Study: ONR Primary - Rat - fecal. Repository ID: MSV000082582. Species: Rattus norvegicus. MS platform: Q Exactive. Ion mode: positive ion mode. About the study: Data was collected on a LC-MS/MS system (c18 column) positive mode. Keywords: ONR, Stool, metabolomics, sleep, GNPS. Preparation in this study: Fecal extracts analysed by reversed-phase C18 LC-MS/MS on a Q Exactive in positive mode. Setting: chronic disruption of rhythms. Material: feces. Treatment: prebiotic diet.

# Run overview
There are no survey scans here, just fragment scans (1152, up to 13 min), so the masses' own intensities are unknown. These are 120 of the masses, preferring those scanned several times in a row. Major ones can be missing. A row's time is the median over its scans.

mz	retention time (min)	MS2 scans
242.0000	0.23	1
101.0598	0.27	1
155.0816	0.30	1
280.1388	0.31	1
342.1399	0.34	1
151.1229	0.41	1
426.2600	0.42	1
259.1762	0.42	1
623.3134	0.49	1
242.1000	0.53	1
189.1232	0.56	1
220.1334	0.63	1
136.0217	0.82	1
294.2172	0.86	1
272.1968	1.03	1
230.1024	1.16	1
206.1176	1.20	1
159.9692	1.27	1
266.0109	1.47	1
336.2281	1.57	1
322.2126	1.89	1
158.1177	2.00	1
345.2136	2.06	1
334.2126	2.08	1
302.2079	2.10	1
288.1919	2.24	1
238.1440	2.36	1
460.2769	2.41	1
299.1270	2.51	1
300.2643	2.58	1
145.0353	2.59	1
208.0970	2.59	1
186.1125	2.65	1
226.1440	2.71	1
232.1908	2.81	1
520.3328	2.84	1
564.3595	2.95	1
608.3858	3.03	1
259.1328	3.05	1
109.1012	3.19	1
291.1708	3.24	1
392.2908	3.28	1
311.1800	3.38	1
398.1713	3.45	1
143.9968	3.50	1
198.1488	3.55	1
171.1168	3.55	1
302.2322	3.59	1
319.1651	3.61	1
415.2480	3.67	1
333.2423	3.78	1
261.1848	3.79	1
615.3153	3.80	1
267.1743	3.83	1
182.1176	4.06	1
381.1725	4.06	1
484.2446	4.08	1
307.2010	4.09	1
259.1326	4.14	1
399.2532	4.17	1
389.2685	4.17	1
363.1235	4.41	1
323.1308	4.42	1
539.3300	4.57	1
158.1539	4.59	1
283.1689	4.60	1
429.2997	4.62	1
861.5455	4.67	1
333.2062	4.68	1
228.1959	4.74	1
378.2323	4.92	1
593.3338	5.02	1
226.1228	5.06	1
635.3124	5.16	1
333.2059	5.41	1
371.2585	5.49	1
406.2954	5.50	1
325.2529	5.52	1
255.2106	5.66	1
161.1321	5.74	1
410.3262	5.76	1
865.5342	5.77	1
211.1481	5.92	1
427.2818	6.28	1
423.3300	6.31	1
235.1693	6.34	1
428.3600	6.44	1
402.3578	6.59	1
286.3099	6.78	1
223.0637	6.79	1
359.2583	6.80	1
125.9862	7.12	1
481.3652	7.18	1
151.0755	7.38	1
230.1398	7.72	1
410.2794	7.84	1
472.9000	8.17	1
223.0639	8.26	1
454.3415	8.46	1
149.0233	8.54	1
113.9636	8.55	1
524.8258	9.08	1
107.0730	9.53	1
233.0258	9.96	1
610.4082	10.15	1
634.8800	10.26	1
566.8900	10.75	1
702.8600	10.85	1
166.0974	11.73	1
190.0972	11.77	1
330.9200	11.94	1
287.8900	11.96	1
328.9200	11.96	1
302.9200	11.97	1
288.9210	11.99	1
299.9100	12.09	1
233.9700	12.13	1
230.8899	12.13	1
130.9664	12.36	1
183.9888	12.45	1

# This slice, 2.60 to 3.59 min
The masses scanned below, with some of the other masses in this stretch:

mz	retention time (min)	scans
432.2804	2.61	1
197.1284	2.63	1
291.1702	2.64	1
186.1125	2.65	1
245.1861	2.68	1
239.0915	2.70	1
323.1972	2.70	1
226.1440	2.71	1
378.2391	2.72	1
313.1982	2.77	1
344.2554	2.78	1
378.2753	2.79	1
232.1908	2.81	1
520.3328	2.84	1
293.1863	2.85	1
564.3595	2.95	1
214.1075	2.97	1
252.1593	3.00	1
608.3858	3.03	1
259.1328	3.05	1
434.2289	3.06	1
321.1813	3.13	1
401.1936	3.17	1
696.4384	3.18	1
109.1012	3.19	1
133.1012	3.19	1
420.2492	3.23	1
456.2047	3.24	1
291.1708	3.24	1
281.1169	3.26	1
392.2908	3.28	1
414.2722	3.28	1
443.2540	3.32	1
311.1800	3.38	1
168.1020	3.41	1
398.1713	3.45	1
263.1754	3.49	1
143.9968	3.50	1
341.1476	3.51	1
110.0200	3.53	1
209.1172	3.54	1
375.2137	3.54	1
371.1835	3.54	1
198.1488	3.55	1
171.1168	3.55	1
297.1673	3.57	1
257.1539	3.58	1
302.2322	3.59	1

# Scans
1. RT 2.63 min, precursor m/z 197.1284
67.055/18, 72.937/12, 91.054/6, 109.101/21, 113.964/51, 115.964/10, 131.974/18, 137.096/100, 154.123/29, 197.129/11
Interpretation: Ion formula C10H17N2O2+; adduct and structure open.
Assigned peaks:
67.055 C5H7+
91.054 C7H7+
109.101 C8H13+ loss of C2H4N2O2
137.096 C9H13O+ loss of CH4N2O
154.123 C9H16NO+ loss of HNCO
197.129 C10H17N2O2+ (precursor)

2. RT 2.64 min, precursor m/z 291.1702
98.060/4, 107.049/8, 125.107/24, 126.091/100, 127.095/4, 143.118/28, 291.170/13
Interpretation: Ion C16H23N2O3+, likely [M+H]+ of C16H22N2O3; structure open.
Assigned peaks:
98.060 C5H8NO+
107.049 C7H7O+
125.107 C7H13N2+
126.091 C7H12NO+
143.118 C7H15N2O+
291.170 C16H23N2O3+ (precursor)
Ranked candidates for C16H22N2O3 [M+H]+:
O=C(CCc1ccc(O)cc1)NCCCN1CCCC1=O (in silico), p=21%
not listed, p=79%

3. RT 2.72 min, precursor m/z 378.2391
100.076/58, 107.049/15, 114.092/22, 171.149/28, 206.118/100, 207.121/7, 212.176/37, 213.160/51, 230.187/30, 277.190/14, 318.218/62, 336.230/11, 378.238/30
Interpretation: Tentative composition C20H32N3O4+. A better scan would help confirm this.
Assigned peaks:
100.076 C5H10NO+
107.049 C7H7O+
114.092 C6H12NO+
171.149 C9H19N2O+
206.118 C12H16NO2+
212.176 C11H22N3O+
213.160 C11H21N2O2+
230.187 C11H24N3O2+
277.190 C16H25N2O2+
318.218 C18H28N3O2+ loss of C2H4O2
378.238 C20H32N3O4+ (precursor)

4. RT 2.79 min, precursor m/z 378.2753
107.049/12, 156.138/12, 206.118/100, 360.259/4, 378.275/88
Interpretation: Ion C21H36N3O3+, likely [M+H]+ of C21H35N3O3; structure open. Class: Phenols.
Assigned peaks:
107.049 C7H7O+
156.138 C9H18NO+
206.118 C12H16NO2+
378.275 C21H36N3O3+ (precursor)
Ranked candidates for C21H35N3O3 [M+H]+:
CCCCC(=O)NCCCCNCCCNC(=O)CCc1ccc(O)cc1 (in silico), p=14%
not listed, p=86%

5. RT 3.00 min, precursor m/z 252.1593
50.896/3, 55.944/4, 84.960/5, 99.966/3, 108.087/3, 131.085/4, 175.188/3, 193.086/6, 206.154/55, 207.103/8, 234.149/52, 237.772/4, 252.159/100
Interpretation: Ion C14H22NO3+, likely [M+H]+ of C14H21NO3; structure open.
Assigned peaks:
131.085 C10H11+
193.086 C11H13O3+ loss of C3H9N
206.154 C13H20NO+ loss of CH2O2
207.103 C12H15O3+ loss of C2H7N
234.149 C14H20NO2+ loss of H2O
252.159 C14H22NO3+ (precursor)

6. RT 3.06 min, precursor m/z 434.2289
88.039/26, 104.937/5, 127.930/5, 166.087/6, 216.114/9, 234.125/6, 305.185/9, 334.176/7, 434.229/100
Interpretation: Tentative composition C22H32N3O6+. Another ion of the same compound would help confirm this.
Assigned peaks:
88.039 C3H6NO2+
166.087 C9H12NO2+
216.114 C12H14N3O+
234.125 C14H18O3+•
334.176 C17H24N3O4+
434.229 C22H32N3O6+ (precursor)

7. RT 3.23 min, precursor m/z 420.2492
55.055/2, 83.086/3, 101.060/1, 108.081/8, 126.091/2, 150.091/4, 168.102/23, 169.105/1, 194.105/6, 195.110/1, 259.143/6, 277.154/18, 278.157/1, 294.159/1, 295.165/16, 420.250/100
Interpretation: Candidate ion formulas, none certain: C22H34N3O5+ 0.55. Top candidate: [M+H]+ of C22H33N3O5. If C22H34N3O5+: fragment formulas: 295.165 C15H23N2O4+, 277.154 C15H21N2O3+, 259.143 C15H19N2O2+, 168.102 C9H14NO2+, 150.091 C9H12NO+, 126.091 C7H12NO+, 108.081 C7H10N+, 101.060 C5H9O2+, 83.086 C6H11+, 55.055 C4H7+.

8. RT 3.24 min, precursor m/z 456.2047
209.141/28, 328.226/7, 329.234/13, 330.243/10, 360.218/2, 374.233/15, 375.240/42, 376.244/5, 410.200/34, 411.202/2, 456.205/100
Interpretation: Precursor loses CH2O2 to 410.200. Candidate ion formulas, none certain: C22H34NO7S+ 0.81. Top candidate: [M+H]+ of C22H33NO7S. If C22H34NO7S+: assigned product ions: 410.200 C21H32NO5S+, 374.233 C22H32NO4+, 360.218 C21H30NO4+, 330.243 C21H32NO2+, 328.226 C21H30NO2+.

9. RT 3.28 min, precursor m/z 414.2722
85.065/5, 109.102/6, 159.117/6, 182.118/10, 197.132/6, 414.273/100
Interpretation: Ion C22H37N3NaO3+, likely [M+Na]+ of C22H37N3O3; structure open. Another ion of the same compound would help confirm this.
Assigned peaks:
85.065 C5H9O+
109.102 C8H13+
159.117 C12H15+
182.118 C10H16NO2+
414.273 C22H37N3NaO3+ (precursor)

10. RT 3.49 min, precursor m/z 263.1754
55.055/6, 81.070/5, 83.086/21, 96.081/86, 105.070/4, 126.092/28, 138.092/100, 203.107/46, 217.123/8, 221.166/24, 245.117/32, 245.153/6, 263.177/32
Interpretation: Tentative composition C15H23N2O2+.
Assigned peaks:
55.055 C4H7+
81.070 C6H9+
83.086 C6H11+
96.081 C6H10N+
105.070 C8H9+
126.092 C7H12NO+
138.092 C8H12NO+
203.107 C13H15O2+ loss of C2H8N2
217.123 C14H17O2+ loss of CH6N2
263.177 C15H23N2O2+ (precursor)

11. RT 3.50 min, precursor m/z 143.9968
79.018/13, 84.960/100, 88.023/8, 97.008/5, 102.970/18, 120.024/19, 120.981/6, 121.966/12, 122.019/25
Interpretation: Likely inorganic or metal-containing ion. A better scan would help confirm this.

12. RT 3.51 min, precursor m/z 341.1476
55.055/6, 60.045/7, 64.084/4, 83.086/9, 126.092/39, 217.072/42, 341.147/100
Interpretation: Tentative composition C17H22N2NaO4+. A better scan would help confirm this.
Assigned peaks:
55.055 C4H7+
60.045 C2H6NO+
83.086 C6H11+
126.092 C7H12NO+
217.072 C10H12NNaO3+•
341.147 C17H22N2NaO4+ (precursor)

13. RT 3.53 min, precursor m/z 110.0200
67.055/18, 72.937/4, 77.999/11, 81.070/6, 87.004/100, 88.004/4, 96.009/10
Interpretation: Likely inorganic or metal-containing ion. A better scan would help confirm this.

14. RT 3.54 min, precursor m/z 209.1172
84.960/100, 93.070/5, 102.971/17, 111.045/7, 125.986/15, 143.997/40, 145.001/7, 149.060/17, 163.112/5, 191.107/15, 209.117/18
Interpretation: Ion formula C12H17O3+; adduct and structure open. A better scan would help confirm this. Some main peaks are unassigned, so the spectrum may be mixed.

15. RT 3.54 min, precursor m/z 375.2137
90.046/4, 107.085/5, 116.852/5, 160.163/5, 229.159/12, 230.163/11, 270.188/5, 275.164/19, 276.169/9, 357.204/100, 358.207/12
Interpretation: Precursor loses H2O to 357.204. Fragments with one fitting formula: 107.085 C8H11+. Candidate ion formulas, none certain: C20H32NaO5+ 0.17.

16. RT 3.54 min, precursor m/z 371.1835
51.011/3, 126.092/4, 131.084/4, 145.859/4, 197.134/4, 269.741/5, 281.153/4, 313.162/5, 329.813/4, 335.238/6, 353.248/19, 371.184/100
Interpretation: Tentative composition C20H28NaO5+. A better scan would help confirm this.

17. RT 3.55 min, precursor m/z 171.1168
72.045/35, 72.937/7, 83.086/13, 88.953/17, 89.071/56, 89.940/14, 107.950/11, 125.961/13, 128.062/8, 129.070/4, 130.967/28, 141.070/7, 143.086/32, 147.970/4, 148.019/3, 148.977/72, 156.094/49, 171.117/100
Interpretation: Ion formula C13H15+; adduct and structure open. Possibly formed in the source.

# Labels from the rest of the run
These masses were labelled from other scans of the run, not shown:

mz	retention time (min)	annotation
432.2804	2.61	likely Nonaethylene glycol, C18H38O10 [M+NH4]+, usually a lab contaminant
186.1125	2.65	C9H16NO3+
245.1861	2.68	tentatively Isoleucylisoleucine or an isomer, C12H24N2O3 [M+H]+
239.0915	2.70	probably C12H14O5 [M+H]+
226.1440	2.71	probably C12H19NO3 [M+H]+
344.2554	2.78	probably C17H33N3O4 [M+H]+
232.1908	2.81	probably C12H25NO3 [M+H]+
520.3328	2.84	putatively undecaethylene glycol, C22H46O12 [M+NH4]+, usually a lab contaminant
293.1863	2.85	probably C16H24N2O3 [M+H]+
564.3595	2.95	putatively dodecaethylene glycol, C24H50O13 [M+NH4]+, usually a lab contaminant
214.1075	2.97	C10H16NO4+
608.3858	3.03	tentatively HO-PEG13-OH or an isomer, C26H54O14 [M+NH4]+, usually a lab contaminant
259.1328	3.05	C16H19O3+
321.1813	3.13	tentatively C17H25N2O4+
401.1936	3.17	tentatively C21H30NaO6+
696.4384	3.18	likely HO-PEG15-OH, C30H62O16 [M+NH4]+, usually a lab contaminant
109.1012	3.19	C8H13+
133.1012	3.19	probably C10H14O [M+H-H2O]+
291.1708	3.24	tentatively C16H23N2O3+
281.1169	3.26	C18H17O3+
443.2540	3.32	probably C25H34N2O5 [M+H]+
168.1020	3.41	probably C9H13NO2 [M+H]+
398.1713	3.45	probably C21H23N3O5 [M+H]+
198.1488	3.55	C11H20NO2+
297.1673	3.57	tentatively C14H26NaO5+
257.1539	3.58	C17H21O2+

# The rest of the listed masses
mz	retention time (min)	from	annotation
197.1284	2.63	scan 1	C10H17N2O2+
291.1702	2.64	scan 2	probably C16H22N2O3 [M+H]+
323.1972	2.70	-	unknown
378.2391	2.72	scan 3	tentatively C20H32N3O4+
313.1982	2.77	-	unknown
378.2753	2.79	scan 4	probably C21H35N3O3 [M+H]+
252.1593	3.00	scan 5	probably C14H21NO3 [M+H]+
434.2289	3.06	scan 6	tentatively C22H32N3O6+
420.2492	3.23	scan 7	unknown
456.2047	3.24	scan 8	unknown
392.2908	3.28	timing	probably [M+H]+ of the molecule that gives 414.2722 (C22H37N3O3)
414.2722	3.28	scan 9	probably C22H37N3O3 [M+Na]+
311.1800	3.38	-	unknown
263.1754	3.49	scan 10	tentatively C15H23N2O2+
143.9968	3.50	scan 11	probably an inorganic or metal-containing ion
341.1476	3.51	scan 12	tentatively C17H22N2NaO4+
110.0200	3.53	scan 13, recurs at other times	probably an inorganic or metal-containing ion (perhaps background, or a peak's tail)
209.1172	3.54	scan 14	probably C12H17O3+ (the spectrum may be mixed)
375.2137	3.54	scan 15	unknown
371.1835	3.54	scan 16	tentatively C20H28NaO5+
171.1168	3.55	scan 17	probably C13H15+
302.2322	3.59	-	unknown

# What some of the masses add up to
- At 3.28 min, 2 masses probably come from one molecule, C22H37N3O3: 414.2722 [M+Na]+ and 392.2908 [M+H]+.